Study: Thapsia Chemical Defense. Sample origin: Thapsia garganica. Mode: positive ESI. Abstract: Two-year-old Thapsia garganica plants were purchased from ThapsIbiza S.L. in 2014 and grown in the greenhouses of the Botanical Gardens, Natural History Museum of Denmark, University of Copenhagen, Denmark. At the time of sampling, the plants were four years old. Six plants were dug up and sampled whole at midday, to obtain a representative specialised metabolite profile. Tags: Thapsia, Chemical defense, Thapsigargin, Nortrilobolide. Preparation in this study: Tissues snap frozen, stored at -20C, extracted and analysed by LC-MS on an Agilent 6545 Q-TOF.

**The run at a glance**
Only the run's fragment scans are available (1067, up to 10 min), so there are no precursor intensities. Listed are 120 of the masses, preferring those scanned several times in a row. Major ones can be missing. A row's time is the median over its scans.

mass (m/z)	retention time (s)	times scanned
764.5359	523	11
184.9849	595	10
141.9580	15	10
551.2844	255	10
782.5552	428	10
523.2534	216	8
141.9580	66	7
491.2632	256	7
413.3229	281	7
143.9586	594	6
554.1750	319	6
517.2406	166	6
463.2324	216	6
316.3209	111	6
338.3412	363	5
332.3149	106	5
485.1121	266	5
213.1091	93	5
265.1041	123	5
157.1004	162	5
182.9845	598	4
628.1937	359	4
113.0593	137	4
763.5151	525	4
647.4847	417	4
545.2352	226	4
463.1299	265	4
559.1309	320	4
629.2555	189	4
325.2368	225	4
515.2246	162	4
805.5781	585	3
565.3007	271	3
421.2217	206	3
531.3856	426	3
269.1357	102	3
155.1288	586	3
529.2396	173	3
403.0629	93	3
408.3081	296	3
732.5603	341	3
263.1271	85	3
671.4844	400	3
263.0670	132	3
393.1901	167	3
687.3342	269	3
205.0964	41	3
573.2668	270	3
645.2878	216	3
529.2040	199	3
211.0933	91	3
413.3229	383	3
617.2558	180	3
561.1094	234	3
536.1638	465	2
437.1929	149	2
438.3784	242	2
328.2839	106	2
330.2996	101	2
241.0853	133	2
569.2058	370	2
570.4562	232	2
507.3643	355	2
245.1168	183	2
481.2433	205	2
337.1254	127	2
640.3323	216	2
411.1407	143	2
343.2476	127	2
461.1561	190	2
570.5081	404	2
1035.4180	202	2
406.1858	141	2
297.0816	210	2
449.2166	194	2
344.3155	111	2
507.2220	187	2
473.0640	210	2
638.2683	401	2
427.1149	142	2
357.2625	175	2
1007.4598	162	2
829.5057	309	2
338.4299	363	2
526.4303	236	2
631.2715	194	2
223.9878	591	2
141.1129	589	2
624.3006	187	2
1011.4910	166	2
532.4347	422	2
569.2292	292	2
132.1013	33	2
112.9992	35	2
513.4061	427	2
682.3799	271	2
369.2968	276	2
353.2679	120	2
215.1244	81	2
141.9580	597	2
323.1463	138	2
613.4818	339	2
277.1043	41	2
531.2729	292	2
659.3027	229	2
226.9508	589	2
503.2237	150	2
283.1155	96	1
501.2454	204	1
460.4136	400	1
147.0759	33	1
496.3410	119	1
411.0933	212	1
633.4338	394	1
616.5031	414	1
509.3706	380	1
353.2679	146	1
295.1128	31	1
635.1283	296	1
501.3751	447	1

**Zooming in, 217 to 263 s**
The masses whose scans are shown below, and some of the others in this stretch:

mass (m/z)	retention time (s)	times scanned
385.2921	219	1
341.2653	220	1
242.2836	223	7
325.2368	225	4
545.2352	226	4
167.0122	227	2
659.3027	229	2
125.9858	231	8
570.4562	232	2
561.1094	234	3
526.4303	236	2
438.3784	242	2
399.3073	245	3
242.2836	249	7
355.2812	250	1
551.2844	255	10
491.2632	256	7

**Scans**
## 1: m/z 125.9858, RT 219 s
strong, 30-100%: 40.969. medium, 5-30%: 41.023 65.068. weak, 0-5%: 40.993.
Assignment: Likely inorganic or metal-containing ion. A better scan would help confirm this. Estimated probability 0.61.

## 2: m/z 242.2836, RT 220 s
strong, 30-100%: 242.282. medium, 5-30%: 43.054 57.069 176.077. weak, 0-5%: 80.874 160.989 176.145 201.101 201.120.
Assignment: The ion is C16H36N+. Estimated probability 1.00. Class: Organonitrogen compounds.

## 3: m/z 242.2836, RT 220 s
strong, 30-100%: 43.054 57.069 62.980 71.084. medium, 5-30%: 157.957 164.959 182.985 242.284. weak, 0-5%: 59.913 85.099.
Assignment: The ion is C16H36N+. Estimated probability 1.00. Class: Organonitrogen compounds.

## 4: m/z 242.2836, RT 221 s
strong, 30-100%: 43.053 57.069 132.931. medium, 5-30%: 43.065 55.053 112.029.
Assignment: The ion is C16H36N+. Estimated probability 1.00. Class: Organonitrogen compounds.

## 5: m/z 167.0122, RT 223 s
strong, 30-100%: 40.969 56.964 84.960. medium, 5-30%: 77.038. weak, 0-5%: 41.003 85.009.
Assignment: Likely inorganic or metal-containing ion. Estimated probability 0.80.

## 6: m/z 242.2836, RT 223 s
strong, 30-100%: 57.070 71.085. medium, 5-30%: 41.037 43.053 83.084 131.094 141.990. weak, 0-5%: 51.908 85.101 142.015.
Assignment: The ion is C16H36N+. Estimated probability 1.00. Class: Organonitrogen compounds.

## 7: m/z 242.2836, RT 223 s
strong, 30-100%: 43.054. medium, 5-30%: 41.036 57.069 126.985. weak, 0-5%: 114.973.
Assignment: The ion is C16H36N+. Estimated probability 1.00. Class: Organonitrogen compounds.

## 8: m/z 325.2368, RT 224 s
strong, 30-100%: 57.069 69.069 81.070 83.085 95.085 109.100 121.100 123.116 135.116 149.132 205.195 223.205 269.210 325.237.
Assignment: Fragments: 149.132 C11H17+, 135.116 C10H15+, 123.116 C9H15+, 83.085 C6H11+, 81.070 C6H9+, 57.069 C4H9+. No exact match. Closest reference: MG 16:1 ([M+H-H2O]+ 311.2581), shifted by +13.9793 (+O -H2). 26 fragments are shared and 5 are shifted. That gives C19H33O4+. The link is tentative.

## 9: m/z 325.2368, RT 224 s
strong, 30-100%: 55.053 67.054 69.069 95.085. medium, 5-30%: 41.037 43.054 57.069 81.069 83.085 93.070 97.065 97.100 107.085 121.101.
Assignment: Peaks explained: 95.085 C7H11+, 93.070 C7H9+, 69.069 C5H9+, 67.054 C5H7+, 55.053 C4H7+, 43.054 C3H7+. The ion is C19H33O4+. Estimated probability 0.99.

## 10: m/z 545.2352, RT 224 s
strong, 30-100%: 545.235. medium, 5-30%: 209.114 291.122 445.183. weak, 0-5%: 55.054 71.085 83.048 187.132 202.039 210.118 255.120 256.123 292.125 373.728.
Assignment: [M+Na]+ of C27H38O10, probably Neohelmanthicin C, CC=C(C)C(=O)OC(c1cc(OC)c2c(c1)OCO2)C(C)OC(=O)C(C)(O)C(C)OC(=O)CCCCC. Estimated probability 0.72. Class: Benzodioxoles.
Candidates for C27H38O10 [M+Na]+, with the chance of each: Neohelmanthicin C, CC=C(C)C(=O)OC(c1cc(OC)c2c(c1)OCO2)C(C)OC(=O)C(C)(O)C(C)OC(=O)CCCCC 0.72; none of these 0.28

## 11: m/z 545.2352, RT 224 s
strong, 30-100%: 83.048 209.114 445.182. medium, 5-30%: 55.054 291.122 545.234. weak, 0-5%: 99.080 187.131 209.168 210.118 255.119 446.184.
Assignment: [M+Na]+ of C27H38O10, probably Neohelmanthicin C, CC=C(C)C(=O)OC(c1cc(OC)c2c(c1)OCO2)C(C)OC(=O)C(C)(O)C(C)OC(=O)CCCCC. Estimated probability 0.73. Class: Benzodioxoles.
Candidates for C27H38O10 [M+Na]+, with the chance of each: Neohelmanthicin C, CC=C(C)C(=O)OC(c1cc(OC)c2c(c1)OCO2)C(C)OC(=O)C(C)(O)C(C)OC(=O)CCCCC 0.73; none of these 0.27

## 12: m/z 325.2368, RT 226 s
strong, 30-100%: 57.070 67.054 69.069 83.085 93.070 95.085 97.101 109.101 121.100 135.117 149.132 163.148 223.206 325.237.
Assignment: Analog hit: MG 16:1 | [M+H-H2O]+ | delta +13.9793 | +O -H2. (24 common, 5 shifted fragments) Ion formula C19H33O4+. Reads as CH2 oxidized to a carbonyl. The formula is firmer than the structure.

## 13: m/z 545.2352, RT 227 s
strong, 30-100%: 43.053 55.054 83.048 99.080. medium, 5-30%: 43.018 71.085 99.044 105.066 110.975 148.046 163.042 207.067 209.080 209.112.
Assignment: [M+Na]+ of C27H38O10; best candidate, uncertain: Neohelmanthicin C, CC=C(C)C(=O)OC(c1cc(OC)c2c(c1)OCO2)C(C)OC(=O)C(C)(O)C(C)OC(=O)CCCCC. Estimated probability 0.55.
Candidates for C27H38O10 [M+Na]+, with the chance of each: Neohelmanthicin C, CC=C(C)C(=O)OC(c1cc(OC)c2c(c1)OCO2)C(C)OC(=O)C(C)(O)C(C)OC(=O)CCCCC 0.55; none of these 0.45

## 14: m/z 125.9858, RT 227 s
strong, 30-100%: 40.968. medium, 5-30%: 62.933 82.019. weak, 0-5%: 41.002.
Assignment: Likely inorganic or metal-containing ion. A better scan would help confirm this. Estimated probability 0.64.

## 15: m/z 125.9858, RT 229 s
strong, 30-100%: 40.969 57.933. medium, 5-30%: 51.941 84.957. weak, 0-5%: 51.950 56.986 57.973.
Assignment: Likely inorganic or metal-containing ion. A better scan would help confirm this. Estimated probability 0.70.

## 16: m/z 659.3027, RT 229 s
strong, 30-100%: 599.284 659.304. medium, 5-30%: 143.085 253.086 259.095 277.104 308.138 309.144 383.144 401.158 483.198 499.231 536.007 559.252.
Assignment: Ion C33H48NaO12+, likely [M+Na]+ of C33H48O12; structure open. Estimated probability 0.92. Class: Carboxylic acids and derivatives.
Candidates for C33H48O12 [M+Na]+, with the chance of each: CC=C(C)C(=O)OC1C(C)=C2C(C1OC(=O)CCCCCCC)C(C)(OC(C)=O)CC(OC(=O)CC)C1(O)C2OC(=O)C1(C)O 0.07; CC=C(C)C(=O)OC1C(C)=C2C(C1OC(=O)CCCCC)C(C)(OC(C)=O)CC(OC(=O)C(C)CC)C1(O)C2OC(=O)C1(C)O (in silico) 0.07; CC=C(C)C(=O)OC1C(C)=C2C(C1OC(=O)CCCCC)C(C)(OC(C)=O)CC(OC(=O)CCC)C1(O)C2OC2OCOC21C 0.04; none of these 0.82

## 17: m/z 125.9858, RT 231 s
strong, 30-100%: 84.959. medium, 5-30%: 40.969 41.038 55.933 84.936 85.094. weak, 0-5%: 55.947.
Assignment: Likely inorganic or metal-containing ion. Estimated probability 0.80.

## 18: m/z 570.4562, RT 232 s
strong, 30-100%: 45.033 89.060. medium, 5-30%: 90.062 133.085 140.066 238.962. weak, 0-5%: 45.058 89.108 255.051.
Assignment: Ion C29H64NO9+, likely [M+NH4]+ of C29H60O9; structure open. Estimated probability 0.90. Class: Organooxygen compounds. A better scan would help confirm this.
Candidates for C29H60O9 [M+NH4]+, with the chance of each: CCCCCCCCCCCC(C)OCCOCCOCCOCCOCCOCCOCCOCCO 0.23; CCCCCCCCCCCCCOCCOCCOCCOCCOCCOCCOCCOCCO 0.13; CCCCCCCCCCC(CC)OCCOCCOCCOCCOCCOCCOCCOCCO (in silico) 0.03; CCCCCCC(CCCCCC)OCCOCCOCCOCCOCCOCCOCCOCCO (in silico) 0.03; none of these 0.58

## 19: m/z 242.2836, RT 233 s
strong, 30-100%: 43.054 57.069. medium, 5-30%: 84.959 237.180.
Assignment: The ion is C16H36N+. Estimated probability 0.99. Class: Organonitrogen compounds.

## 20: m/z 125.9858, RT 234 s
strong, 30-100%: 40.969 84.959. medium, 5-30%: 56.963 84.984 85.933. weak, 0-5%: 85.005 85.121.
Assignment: Likely inorganic or metal-containing ion. Estimated probability 0.80.

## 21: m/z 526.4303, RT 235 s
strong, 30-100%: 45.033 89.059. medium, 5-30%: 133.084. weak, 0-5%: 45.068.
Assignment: Ion C27H60NO8+, likely [M+NH4]+ of C27H56O8; structure open. Estimated probability 0.72. Class: Organooxygen compounds.
Candidates for C27H56O8 [M+NH4]+, with the chance of each: CCCCCCCCCCCCCOCCOCCOCCOCCOCCOCCOCCO 0.12; none of these 0.88

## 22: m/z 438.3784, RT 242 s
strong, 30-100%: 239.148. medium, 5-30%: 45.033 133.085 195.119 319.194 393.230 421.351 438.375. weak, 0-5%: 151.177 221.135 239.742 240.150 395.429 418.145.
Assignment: Mass differences fit NH3 to 421.351. [M+NH4]+ of C23H48O6; a weak lead is 2-[2-[2-[2-(2-tridecoxyethoxy)ethoxy]ethoxy]ethoxy]ethanol, CCCCCCCCCCCCCOCCOCCOCCOCCOCCO or something close to it. Estimated probability 0.51. Class: Organooxygen compounds. A better scan would help confirm this.
Candidates for C23H48O6 [M+NH4]+, with the chance of each: 2-[2-[2-[2-(2-tridecoxyethoxy)ethoxy]ethoxy]ethoxy]ethanol, CCCCCCCCCCCCCOCCOCCOCCOCCOCCO 0.25; CCCCCCCCCCCC(C)OCCOCCOCCOCCOCCO (in silico) 0.04; none of these 0.71

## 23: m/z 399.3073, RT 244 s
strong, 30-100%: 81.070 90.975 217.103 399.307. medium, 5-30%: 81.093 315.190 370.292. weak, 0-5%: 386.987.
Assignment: Ion C21H44NaO5+, likely [M+Na]+ of C21H44O5; structure open. Estimated probability 0.88. Class: Organooxygen compounds. This ion alone may not settle the call.

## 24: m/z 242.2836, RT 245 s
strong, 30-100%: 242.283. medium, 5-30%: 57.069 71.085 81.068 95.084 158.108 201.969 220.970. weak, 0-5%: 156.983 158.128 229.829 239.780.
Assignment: Assigned ions: 71.085 C5H11+, 57.069 C4H9+. The ion is C16H36N+.

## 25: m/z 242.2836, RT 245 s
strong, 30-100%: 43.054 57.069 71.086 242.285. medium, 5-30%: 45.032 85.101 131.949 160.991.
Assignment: The ion is C16H36N+. Estimated probability 1.00. Class: Organonitrogen compounds.

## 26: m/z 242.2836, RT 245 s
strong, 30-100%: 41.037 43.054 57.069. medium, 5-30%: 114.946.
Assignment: Fragments: 57.069 C4H9+, 43.054 C3H7+. The ion is C16H36N+. Estimated probability 1.00. Class: Organonitrogen compounds.

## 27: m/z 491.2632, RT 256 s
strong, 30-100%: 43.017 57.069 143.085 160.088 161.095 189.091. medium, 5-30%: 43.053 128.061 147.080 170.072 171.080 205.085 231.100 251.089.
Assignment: Assigned product ions: 57.069 C4H9+, 43.017 C2H3O+. The ion is C27H39O8+. Estimated probability 0.93.

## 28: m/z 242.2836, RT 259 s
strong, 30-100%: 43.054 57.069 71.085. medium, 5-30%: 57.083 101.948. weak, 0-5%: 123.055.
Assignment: Fragment formulas: 71.085 C5H11+, 57.069 C4H9+, 43.054 C3H7+. The ion is C16H36N+. Estimated probability 1.00. Class: Organonitrogen compounds.

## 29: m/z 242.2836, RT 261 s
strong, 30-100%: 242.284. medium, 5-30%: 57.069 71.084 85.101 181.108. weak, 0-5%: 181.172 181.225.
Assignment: The ion is C16H36N+. Estimated probability 1.00. Class: Organonitrogen compounds.

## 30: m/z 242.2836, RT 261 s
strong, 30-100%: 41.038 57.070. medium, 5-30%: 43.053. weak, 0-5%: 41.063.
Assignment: Assigned ions: 57.070 C4H9+, 41.038 C3H5+. The ion is C16H36N+. Estimated probability 1.00. Class: Organonitrogen compounds.

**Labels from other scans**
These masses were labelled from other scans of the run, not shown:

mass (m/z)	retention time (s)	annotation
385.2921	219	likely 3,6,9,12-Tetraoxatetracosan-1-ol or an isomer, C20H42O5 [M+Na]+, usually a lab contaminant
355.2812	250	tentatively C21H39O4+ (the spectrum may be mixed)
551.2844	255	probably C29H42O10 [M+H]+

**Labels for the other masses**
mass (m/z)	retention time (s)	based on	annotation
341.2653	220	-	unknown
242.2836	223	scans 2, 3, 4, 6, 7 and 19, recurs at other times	C16H36N+ (perhaps background, or a peak's tail)
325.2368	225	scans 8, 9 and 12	C19H33O4+
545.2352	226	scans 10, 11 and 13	likely Neohelmanthicin C, C27H38O10 [M+Na]+
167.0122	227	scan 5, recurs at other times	probably an inorganic or metal-containing ion (perhaps background, or a peak's tail)
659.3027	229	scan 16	probably C33H48O12 [M+Na]+
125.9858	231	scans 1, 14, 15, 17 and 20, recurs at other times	probably an inorganic or metal-containing ion (perhaps background, or a peak's tail)
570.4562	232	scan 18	probably C29H60O9 [M+NH4]+
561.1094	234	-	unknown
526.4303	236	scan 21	probably C27H56O8 [M+NH4]+
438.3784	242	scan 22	tentatively 2-[2-[2-[2-(2-tridecoxyethoxy)ethoxy]ethoxy]ethoxy]ethanol or an isomer, C23H48O6 [M+NH4]+, usually a lab contaminant
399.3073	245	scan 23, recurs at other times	probably C21H44O5 [M+Na]+ (perhaps background, or a peak's tail)
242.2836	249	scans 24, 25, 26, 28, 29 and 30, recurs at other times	probably C16H36N+ (perhaps background, or a peak's tail)
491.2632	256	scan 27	C27H39O8+